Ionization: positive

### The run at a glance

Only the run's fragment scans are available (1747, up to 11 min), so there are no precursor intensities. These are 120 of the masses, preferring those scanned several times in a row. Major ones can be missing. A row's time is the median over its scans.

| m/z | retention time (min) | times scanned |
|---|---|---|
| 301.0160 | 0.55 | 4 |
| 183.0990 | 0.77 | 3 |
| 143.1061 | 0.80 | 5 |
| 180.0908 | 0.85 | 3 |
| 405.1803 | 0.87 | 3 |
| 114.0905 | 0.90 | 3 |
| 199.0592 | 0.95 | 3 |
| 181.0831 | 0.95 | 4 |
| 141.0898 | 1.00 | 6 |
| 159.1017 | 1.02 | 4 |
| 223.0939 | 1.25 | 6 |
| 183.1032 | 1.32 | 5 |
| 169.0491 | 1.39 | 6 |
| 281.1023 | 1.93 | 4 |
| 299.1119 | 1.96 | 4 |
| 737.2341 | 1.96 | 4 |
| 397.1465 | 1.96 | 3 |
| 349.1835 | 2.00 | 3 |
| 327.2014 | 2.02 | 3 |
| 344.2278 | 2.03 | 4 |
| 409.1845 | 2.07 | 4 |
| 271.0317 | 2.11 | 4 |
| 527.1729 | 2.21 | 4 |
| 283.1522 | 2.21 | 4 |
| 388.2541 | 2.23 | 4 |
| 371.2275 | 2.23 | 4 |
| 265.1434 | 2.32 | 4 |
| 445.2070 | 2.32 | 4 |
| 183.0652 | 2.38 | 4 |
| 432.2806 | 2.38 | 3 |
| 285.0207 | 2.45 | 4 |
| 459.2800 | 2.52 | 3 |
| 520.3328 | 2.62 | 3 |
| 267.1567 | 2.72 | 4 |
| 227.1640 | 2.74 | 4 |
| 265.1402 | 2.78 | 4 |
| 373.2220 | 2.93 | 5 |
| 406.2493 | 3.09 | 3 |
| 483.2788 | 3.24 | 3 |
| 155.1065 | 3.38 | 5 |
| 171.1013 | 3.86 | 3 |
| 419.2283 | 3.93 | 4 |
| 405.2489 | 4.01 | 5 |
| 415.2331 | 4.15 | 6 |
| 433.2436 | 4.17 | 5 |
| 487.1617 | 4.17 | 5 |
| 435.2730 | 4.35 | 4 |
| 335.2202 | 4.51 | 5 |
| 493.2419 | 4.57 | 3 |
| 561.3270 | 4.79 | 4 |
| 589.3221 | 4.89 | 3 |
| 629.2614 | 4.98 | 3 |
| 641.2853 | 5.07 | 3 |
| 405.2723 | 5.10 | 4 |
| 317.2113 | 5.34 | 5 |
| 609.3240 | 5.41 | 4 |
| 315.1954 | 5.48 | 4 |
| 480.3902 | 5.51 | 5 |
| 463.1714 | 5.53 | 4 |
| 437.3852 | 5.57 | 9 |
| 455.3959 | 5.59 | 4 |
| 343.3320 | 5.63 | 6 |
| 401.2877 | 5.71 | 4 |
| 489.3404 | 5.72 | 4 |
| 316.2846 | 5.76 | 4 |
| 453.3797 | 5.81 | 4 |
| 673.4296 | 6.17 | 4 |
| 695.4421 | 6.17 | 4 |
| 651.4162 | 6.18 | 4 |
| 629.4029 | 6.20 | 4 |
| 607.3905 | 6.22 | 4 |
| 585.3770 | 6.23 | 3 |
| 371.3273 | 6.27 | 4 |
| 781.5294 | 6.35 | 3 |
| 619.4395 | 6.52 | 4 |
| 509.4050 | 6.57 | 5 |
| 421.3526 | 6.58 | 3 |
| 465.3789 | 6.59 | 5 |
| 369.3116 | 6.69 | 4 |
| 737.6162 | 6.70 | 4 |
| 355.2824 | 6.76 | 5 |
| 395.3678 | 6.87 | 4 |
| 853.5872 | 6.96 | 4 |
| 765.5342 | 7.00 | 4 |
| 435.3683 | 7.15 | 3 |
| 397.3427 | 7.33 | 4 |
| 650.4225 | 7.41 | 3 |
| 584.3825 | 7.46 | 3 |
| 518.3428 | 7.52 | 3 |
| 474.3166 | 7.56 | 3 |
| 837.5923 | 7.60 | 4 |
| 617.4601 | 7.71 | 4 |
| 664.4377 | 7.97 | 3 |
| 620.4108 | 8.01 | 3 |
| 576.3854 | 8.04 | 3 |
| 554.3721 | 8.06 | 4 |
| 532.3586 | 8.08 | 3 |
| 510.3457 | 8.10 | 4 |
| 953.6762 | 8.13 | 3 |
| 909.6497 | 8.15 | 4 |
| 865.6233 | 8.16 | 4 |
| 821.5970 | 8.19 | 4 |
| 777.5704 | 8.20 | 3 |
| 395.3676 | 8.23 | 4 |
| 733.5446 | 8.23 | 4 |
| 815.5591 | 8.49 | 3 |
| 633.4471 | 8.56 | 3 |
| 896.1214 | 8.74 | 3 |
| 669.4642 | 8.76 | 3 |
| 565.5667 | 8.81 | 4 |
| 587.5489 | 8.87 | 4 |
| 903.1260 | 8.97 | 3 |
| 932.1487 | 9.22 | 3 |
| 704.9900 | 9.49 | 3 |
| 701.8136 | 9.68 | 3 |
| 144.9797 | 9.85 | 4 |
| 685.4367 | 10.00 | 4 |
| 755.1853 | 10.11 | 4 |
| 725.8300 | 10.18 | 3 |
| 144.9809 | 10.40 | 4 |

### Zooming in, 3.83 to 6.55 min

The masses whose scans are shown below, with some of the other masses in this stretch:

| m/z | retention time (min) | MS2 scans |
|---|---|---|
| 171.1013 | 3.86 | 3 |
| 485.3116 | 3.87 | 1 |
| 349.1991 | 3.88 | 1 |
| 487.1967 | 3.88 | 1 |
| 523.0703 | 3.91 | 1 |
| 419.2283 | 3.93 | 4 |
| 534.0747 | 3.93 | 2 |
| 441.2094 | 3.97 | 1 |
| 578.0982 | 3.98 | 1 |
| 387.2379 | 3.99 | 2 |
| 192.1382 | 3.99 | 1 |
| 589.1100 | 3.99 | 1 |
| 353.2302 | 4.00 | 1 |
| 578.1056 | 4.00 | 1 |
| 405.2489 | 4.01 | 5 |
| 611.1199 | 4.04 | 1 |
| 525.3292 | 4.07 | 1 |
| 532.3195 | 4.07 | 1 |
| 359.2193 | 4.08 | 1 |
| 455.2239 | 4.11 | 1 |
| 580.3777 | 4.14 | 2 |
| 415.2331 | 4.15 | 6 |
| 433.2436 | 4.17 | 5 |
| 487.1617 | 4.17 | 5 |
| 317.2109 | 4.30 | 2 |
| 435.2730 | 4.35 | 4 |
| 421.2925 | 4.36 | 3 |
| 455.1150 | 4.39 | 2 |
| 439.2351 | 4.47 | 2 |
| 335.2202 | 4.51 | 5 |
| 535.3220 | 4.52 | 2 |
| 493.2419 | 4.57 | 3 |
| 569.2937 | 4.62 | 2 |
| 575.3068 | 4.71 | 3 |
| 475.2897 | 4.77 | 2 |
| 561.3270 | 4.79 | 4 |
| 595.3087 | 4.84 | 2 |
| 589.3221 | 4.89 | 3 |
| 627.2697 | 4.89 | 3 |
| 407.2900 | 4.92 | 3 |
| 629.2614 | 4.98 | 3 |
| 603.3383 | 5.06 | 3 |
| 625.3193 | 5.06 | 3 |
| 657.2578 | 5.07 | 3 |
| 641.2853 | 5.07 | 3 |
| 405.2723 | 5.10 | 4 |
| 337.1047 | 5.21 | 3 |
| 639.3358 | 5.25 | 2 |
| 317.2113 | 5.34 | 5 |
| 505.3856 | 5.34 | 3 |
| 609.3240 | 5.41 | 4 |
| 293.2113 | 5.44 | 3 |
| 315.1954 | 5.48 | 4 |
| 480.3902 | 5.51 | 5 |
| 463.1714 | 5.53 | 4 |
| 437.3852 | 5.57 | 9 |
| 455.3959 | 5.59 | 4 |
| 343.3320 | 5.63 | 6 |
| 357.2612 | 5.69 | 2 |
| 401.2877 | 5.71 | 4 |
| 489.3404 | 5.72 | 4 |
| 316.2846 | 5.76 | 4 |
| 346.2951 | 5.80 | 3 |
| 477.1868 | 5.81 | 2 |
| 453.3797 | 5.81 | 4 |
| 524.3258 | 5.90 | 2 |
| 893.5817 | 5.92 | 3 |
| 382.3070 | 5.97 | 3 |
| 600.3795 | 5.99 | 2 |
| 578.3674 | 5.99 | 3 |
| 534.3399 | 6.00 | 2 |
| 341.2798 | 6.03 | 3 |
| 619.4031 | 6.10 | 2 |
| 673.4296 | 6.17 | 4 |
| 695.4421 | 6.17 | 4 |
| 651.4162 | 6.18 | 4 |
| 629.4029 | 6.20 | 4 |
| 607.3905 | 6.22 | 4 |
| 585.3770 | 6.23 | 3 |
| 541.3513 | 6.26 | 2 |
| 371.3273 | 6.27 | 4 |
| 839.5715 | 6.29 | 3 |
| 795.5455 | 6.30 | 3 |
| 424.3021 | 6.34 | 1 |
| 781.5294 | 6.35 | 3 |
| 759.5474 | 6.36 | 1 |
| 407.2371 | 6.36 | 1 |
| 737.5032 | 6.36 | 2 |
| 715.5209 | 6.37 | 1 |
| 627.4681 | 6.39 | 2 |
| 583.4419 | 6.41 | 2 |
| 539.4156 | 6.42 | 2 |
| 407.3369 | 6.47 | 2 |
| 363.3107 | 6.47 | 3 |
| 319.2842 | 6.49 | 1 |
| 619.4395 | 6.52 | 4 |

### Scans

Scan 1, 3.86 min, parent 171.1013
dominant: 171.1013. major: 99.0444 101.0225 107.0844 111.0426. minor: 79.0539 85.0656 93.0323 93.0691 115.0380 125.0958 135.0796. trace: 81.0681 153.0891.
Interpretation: Likely formula C9H14O3 ([M+H]+, ion C9H15O3+).
Assigned peaks: 79.0539 C6H7+ | 93.0323 C6H5O+ | 93.0691 C7H9+ | 99.0444 C5H7O2+ | 101.0225 C4H5O3+ | 107.0844 C8H11+ | 115.0380 C5H7O3+ | 125.0958 C8H13O+ | 135.0796 C9H11O+ | 171.1013 C9H15O3+ precursor

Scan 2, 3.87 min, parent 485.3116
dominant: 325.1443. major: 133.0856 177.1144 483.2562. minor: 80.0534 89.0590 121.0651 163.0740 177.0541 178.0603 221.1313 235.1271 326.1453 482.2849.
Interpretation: Small ions: 133.0856 C6H13O3+, 89.0590 C4H9O2+. Commonly read as 133.0856 (polyethylene glycol unit), though other structures fit.

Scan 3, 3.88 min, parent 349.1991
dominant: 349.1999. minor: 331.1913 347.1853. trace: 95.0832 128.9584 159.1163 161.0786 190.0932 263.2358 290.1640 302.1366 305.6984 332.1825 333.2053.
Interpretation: Best ion formula, uncertain: C20H29O5+. A better scan would help confirm this.

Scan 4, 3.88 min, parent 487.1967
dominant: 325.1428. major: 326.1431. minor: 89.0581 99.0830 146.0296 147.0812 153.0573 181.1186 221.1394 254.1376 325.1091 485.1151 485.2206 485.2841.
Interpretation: Best ion formula, uncertain: C26H31O9+. A better scan would help confirm this.

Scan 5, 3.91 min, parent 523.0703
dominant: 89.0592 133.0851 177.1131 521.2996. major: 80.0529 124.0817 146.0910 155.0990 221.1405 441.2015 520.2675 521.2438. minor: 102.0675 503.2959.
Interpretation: Small ions: 89.0592 C4H9O2+. Commonly read as 89.0592 (polyethylene glycol unit), though other structures fit.

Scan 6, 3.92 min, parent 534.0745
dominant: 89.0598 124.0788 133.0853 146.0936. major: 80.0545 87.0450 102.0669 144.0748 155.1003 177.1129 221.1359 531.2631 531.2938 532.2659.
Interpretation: Small ions: 133.0853 C6H13O3+, 89.0598 C4H9O2+. Commonly read as 133.0853 (polyethylene glycol unit), 89.0598 (polyethylene glycol unit), though other structures fit.

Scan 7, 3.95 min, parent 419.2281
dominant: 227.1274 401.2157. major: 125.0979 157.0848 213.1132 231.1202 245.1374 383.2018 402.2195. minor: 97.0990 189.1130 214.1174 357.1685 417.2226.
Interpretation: Best ion formula, uncertain: C21H31N4O5+. A better scan would help confirm this.
Assigned peaks: 157.0848 C8H13O3+ | 189.1130 C10H13N4+ | 213.1132 C12H13N4+ | 245.1374 C12H21O5+ | 401.2157 C21H29N4O4+

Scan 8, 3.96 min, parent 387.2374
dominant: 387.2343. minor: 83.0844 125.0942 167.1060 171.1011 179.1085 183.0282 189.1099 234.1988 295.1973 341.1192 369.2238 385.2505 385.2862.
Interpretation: Best ion formula, uncertain: C20H35O7+. A better scan would help confirm this.

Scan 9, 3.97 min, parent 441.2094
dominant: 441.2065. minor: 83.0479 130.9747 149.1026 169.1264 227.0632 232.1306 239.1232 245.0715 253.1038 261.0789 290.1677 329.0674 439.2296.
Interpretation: Composition C20H34NaO9+; not identified further. Another ion of the same compound would help confirm this.

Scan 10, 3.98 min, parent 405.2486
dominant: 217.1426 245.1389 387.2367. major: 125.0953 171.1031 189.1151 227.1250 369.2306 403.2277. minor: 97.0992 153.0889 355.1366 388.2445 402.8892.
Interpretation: Best ion formula, uncertain: C20H37O8+. A better scan would help confirm this.

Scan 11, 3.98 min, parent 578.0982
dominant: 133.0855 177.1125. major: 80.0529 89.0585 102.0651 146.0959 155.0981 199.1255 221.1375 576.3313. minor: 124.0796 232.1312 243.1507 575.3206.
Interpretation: Small ions: 146.0959 C10H12N+, 133.0855 C6H13O3+, 102.0651 C3H8N3O+. Commonly read as 133.0855 (polyethylene glycol unit), though other structures fit.

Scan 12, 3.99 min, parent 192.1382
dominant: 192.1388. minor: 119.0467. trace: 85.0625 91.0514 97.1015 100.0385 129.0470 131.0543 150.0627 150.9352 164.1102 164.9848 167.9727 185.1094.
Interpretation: Best ion formula, uncertain: C12H18NO+.

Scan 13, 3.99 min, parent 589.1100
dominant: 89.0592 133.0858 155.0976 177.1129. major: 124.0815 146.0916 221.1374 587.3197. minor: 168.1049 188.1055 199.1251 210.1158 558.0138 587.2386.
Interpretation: Small ions: 146.0916 C5H12N3O2+, 133.0858 C6H13O3+, 89.0592 C4H9O2+. Commonly read as 133.0858 (polyethylene glycol unit), 89.0592 (polyethylene glycol unit), though other structures fit.

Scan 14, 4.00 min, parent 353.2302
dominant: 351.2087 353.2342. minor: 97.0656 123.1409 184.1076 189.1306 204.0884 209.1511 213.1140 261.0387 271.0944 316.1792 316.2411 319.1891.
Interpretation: Unassigned.

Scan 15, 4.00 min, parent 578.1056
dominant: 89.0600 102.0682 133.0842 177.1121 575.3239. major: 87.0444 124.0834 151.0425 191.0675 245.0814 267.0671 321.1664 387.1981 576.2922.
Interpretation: Small ions: 89.0600 C4H9O2+, 87.0444 C4H7O2+. Commonly read as 89.0600 (polyethylene glycol unit), though other structures fit.

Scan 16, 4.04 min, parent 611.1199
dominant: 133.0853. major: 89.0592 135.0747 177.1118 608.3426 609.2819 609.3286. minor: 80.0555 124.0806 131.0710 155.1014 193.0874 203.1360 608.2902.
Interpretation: Small ions: 133.0853 C6H13O3+, 89.0592 C4H9O2+. Commonly read as 133.0853 (polyethylene glycol unit), 89.0592 (polyethylene glycol unit), though other structures fit.

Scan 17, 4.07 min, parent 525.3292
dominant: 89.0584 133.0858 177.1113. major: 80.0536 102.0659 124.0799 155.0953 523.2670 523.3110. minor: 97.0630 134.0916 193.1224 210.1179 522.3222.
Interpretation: Small ions: 133.0858 C6H13O3+, 102.0659 C3H8N3O+. Commonly read as 133.0858 (polyethylene glycol unit), though other structures fit.

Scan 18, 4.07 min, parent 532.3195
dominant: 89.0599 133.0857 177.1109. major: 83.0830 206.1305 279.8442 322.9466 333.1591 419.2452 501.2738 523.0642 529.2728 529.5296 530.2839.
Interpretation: Losses from the precursor: CH5N to 501.2738. Small ions: 133.0857 C6H13O3+, 89.0599 C4H9O2+. Commonly read as 133.0857 (polyethylene glycol unit), 89.0599 (polyethylene glycol unit), though other structures fit.

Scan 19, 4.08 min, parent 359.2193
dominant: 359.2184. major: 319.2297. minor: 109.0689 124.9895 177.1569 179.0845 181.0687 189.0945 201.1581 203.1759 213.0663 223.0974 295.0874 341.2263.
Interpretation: Best ion formula, uncertain: C20H32NaO4+. A better scan would help confirm this.

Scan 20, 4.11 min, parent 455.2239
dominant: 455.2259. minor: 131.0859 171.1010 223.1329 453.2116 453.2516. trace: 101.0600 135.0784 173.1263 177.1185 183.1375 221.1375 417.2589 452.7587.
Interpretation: Best ion formula, uncertain: C21H36NaO9+. A better scan would help confirm this.

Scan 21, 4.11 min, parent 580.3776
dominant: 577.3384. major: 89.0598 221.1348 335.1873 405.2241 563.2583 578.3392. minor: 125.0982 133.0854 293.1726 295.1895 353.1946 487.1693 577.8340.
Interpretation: Small ions: 133.0854 C6H13O3+, 89.0598 C4H9O2+. Commonly read as 133.0854 (polyethylene glycol unit), 89.0598 (polyethylene glycol unit), though other structures fit.

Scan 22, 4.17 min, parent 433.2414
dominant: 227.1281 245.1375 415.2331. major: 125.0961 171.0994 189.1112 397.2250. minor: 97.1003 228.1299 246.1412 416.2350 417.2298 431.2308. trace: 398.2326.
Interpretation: Best ion formula, uncertain: C21H37O9+. A better scan would help confirm this.

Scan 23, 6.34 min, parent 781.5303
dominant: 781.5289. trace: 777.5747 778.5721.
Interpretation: Best ion formula, uncertain: C38H78NaO14+. Another ion of the same compound would help confirm this.

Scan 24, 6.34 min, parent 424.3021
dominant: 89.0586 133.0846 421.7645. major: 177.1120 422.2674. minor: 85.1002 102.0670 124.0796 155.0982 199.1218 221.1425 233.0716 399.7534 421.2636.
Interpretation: Small ions: 89.0586 C4H9O2+, 85.1002 C6H13+. Commonly read as 89.0586 (polyethylene glycol unit), though other structures fit.

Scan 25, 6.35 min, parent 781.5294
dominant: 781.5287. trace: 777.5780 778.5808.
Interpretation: Best ion formula, uncertain: C38H78NaO14+. Another ion of the same compound would help confirm this.

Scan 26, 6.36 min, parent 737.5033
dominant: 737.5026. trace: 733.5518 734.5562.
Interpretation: Best ion formula, uncertain: C36H74NaO13+. A better scan would help confirm this.

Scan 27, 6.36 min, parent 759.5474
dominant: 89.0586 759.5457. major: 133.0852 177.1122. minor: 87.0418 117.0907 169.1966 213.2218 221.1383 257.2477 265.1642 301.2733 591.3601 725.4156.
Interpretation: [M+H]+ of C38H78O14; a weak lead is CCCCCCCCCCCCOCCOCCOCCOCCOCCOCCOCCOCCOCCOCCOCCOCCOCCO or something close to it. Likely class: Organooxygen compounds.
Assigned peaks: 89.0586 C4H9O2+ | 117.0907 C6H13O2+ | 133.0852 C6H13O3+ | 177.1122 C8H17O4+ | 221.1383 C10H21O5+ | 265.1642 C12H25O6+ | 301.2733 C18H37O3+ | 759.5457 C38H79O14+ precursor
Chance of each structure for C38H78O14 [M+H]+: CCCCCCCCCCCCOCCOCCOCCOCCOCCOCCOCCOCCOCCOCCOCCOCCOCCO: 38% | none of these: 62%

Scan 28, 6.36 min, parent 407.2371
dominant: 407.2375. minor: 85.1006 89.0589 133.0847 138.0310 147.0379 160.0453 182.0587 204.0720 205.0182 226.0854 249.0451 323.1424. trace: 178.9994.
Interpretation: Small ions: 89.0589 C4H9O2+, 85.1006 C6H13+. Commonly read as 89.0589 (polyethylene glycol unit), though other structures fit.

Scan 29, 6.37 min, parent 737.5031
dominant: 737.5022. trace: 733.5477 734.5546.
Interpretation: Best ion formula, uncertain: C36H74NaO13+. A better scan would help confirm this.

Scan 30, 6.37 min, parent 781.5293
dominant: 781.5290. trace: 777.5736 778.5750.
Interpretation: Appears at about the same time as scan 27, and together they fit one molecule, C38H78O14, as [M+H]+ there and [M+Na]+ here. So this ion is probably C38H78NaO14+.

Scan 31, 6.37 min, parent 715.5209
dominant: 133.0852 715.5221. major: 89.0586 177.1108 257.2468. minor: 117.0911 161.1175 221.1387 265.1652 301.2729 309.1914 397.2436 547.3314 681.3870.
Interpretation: Small ions: 133.0852 C6H13O3+, 117.0911 C6H13O2+, 89.0586 C4H9O2+. Commonly read as 133.0852 (polyethylene glycol unit), 89.0586 (polyethylene glycol unit), though other structures fit.

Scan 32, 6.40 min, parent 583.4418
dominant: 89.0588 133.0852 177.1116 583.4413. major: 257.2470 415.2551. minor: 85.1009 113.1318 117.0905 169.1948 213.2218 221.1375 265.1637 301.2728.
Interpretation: [M+H]+ of C30H62O10; a weak lead is Polidocanol, CCCCCCCCCCCCOCCOCCOCCOCCOCCOCCOCCOCCOCCO or something close to it. Likely class: Organooxygen compounds.
Assigned peaks: 85.1009 C6H13+ | 89.0588 C4H9O2+ | 113.1318 C8H17+ | 117.0905 C6H13O2+ | 133.0852 C6H13O3+ | 169.1948 C12H25+ | 177.1116 C8H17O4+ | 221.1375 C10H21O5+ | 257.2470 C16H33O2+ | 265.1637 C12H25O6+ | 301.2728 C18H37O3+ | 583.4413 C30H63O10+ precursor

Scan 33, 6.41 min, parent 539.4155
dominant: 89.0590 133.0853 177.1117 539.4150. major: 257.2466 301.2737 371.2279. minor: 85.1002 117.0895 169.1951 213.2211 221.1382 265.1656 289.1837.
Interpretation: [M+H]+ of C28H58O9; a weak lead is Octaethylene glycol monododecyl ether, CCCCCCCCCCCCOCCOCCOCCOCCOCCOCCOCCOCCO or something close to it. Likely class: Organooxygen compounds.
Assigned peaks: 85.1002 C6H13+ | 89.0590 C4H9O2+ | 133.0853 C6H13O3+ | 169.1951 C12H25+ | 177.1117 C8H17O4+ | 213.2211 C14H29O+ | 221.1382 C10H21O5+ | 257.2466 C16H33O2+ | 301.2737 C18H37O3+ | 539.4150 C28H59O9+ precursor

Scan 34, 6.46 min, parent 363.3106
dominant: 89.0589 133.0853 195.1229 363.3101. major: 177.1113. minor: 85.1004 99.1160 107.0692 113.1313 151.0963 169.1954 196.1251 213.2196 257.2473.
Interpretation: [M+H]+ of C20H42O5; a weak lead is 3,6,9,12-Tetraoxatetracosan-1-ol, CCCCCCCCCCCCOCCOCCOCCOCCO or something close to it. Likely class: Organooxygen compounds.
Assigned peaks: 85.1004 C6H13+ | 99.1160 C7H15+ | 107.0692 C4H11O3+ | 113.1313 C8H17+ | 151.0963 C6H15O4+ | 195.1229 C8H19O5+ | 213.2196 C14H29O+ | 257.2473 C16H33O2+ | 363.3101 C20H43O5+ precursor
Chance of each structure for C20H42O5 [M+H]+: 3,6,9,12-Tetraoxatetracosan-1-ol, CCCCCCCCCCCCOCCOCCOCCOCCO: 41% | none of these: 59%

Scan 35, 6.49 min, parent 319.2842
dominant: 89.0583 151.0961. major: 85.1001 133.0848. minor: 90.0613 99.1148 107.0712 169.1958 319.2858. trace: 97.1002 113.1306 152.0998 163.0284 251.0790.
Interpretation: Likely formula C18H38O4 ([M+H]+, ion C18H39O4+). A better scan would help confirm this.
Assigned peaks: 85.1001 C6H13+ | 97.1002 C7H13+ | 151.0961 C6H15O4+ | 319.2858 C18H39O4+ precursor

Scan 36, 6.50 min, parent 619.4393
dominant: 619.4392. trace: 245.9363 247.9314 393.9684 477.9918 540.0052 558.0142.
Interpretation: Best ion formula, uncertain: C31H64NaO10+. Another ion of the same compound would help confirm this.

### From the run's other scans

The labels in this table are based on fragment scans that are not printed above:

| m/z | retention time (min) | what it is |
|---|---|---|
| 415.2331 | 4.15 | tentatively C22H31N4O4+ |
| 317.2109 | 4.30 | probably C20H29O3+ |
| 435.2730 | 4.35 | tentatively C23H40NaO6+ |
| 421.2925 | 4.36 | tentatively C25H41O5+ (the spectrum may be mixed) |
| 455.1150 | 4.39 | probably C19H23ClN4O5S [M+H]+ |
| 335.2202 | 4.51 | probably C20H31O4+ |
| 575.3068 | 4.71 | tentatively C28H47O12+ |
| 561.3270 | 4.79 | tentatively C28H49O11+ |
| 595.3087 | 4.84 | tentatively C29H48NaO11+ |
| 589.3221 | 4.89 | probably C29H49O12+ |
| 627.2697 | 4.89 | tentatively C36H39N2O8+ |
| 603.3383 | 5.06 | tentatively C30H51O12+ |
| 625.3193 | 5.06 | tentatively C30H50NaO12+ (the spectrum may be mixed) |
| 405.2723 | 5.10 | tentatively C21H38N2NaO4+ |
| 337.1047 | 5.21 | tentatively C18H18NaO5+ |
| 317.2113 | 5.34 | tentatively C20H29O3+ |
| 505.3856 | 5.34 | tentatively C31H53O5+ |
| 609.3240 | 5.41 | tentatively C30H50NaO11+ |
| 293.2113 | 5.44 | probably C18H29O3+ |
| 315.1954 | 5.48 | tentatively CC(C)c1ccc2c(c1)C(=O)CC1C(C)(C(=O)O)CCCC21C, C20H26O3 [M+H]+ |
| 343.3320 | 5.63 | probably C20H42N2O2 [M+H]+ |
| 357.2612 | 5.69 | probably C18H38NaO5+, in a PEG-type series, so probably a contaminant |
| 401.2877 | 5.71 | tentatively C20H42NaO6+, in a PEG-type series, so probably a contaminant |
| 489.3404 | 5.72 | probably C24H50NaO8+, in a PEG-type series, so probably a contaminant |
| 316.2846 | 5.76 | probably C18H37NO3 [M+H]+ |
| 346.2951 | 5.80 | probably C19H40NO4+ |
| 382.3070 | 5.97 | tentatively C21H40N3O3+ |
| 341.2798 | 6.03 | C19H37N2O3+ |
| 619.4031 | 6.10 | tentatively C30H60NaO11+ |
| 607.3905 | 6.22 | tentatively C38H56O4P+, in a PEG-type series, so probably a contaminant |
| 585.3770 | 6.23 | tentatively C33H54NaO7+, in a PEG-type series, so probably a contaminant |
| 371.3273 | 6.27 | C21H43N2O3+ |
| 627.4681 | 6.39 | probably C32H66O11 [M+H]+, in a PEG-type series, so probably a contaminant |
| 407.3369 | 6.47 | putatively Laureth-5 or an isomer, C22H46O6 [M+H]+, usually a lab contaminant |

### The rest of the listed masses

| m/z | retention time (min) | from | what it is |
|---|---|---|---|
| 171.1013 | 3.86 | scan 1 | probably C9H14O3 [M+H]+ |
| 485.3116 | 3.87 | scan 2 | not assigned |
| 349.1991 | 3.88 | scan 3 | tentatively C20H29O5+ |
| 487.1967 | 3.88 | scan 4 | tentatively C26H31O9+ |
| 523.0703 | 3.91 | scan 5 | not assigned |
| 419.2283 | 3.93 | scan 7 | tentatively C21H31N4O5+ |
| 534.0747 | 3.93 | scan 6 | not assigned |
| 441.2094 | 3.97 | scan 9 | probably C20H34NaO9+ |
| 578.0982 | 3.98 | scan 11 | not assigned |
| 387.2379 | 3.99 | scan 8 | tentatively C20H35O7+ |
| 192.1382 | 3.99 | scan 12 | tentatively C12H18NO+ |
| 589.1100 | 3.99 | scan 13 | not assigned |
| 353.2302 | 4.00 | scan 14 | not assigned |
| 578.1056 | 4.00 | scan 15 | not assigned |
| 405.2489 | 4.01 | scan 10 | tentatively C20H37O8+ |
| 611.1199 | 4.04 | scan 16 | not assigned |
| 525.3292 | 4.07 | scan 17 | not assigned |
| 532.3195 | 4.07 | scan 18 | not assigned |
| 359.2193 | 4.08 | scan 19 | tentatively C20H32NaO4+ |
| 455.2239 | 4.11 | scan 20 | tentatively C21H36NaO9+ |
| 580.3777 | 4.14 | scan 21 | not assigned |
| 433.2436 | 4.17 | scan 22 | tentatively C21H37O9+ |
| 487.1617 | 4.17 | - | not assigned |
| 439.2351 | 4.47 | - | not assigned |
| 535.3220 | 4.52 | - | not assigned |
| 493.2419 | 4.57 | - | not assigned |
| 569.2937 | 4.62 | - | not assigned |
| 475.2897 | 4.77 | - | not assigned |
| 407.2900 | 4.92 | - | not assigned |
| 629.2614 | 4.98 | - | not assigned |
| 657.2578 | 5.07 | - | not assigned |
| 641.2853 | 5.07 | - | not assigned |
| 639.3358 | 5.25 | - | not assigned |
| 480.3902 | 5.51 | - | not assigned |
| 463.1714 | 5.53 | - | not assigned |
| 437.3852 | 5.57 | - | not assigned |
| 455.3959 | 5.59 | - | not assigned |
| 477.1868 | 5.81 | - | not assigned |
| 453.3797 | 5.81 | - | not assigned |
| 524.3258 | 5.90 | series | probably a PEG-type polymer or detergent, one of a series 44.026 Da apart in neutral mass |
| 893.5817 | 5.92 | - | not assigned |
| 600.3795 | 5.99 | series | probably a PEG-type polymer or detergent, one of a series 44.026 Da apart in neutral mass |
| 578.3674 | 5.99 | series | probably a PEG-type polymer or detergent, one of a series 44.026 Da apart in neutral mass |
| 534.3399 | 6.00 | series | probably a PEG-type polymer or detergent, one of a series 44.026 Da apart in neutral mass |
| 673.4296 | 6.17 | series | probably a PEG-type polymer or detergent, one of a series 44.026 Da apart in neutral mass |
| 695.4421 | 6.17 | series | probably a PEG-type polymer or detergent, one of a series 44.026 Da apart in neutral mass |
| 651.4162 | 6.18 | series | probably a PEG-type polymer or detergent, one of a series 44.026 Da apart in neutral mass |
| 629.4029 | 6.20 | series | probably a PEG-type polymer or detergent, one of a series 44.026 Da apart in neutral mass |
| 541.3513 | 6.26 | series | probably a PEG-type polymer or detergent, one of a series 44.026 Da apart in neutral mass |
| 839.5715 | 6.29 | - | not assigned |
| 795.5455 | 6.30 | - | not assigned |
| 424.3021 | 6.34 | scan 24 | not assigned |
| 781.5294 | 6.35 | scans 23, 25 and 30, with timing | probably [M+Na]+ of the molecule that gives 759.5474 (C38H78O14), usually a lab contaminant |
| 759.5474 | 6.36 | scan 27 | tentatively CCCCCCCCCCCCOCCOCCOCCOCCOCCOCCOCCOCCOCCOCCOCCOCCOCCO or an isomer, C38H78O14 [M+H]+, usually a lab contaminant |
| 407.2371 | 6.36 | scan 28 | not assigned |
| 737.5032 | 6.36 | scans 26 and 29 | tentatively C36H74NaO13+, in a PEG-type series, so probably a contaminant |
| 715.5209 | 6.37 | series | probably a PEG-type polymer or detergent, one of a series 44.026 Da apart in neutral mass |
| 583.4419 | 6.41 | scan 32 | tentatively Polidocanol or an isomer, C30H62O10 [M+H]+, usually a lab contaminant |
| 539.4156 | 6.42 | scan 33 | tentatively Octaethylene glycol monododecyl ether or an isomer, C28H58O9 [M+H]+, usually a lab contaminant |
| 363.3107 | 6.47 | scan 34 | tentatively 3,6,9,12-Tetraoxatetracosan-1-ol or an isomer, C20H42O5 [M+H]+, usually a lab contaminant |
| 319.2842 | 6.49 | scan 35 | probably C18H38O4 [M+H]+, in a PEG-type series, so probably a contaminant |
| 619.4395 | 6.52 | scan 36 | tentatively C31H64NaO10+ |

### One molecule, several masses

- At 6.36 min, 2 masses probably come from one molecule, tentatively CCCCCCCCCCCCOCCOCCOCCOCCOCCOCCOCCOCCOCCOCCOCCOCCOCCO or an isomer (C38H78O14), usually a lab contaminant: 759.5474 [M+H]+ and 781.5294 [M+Na]+.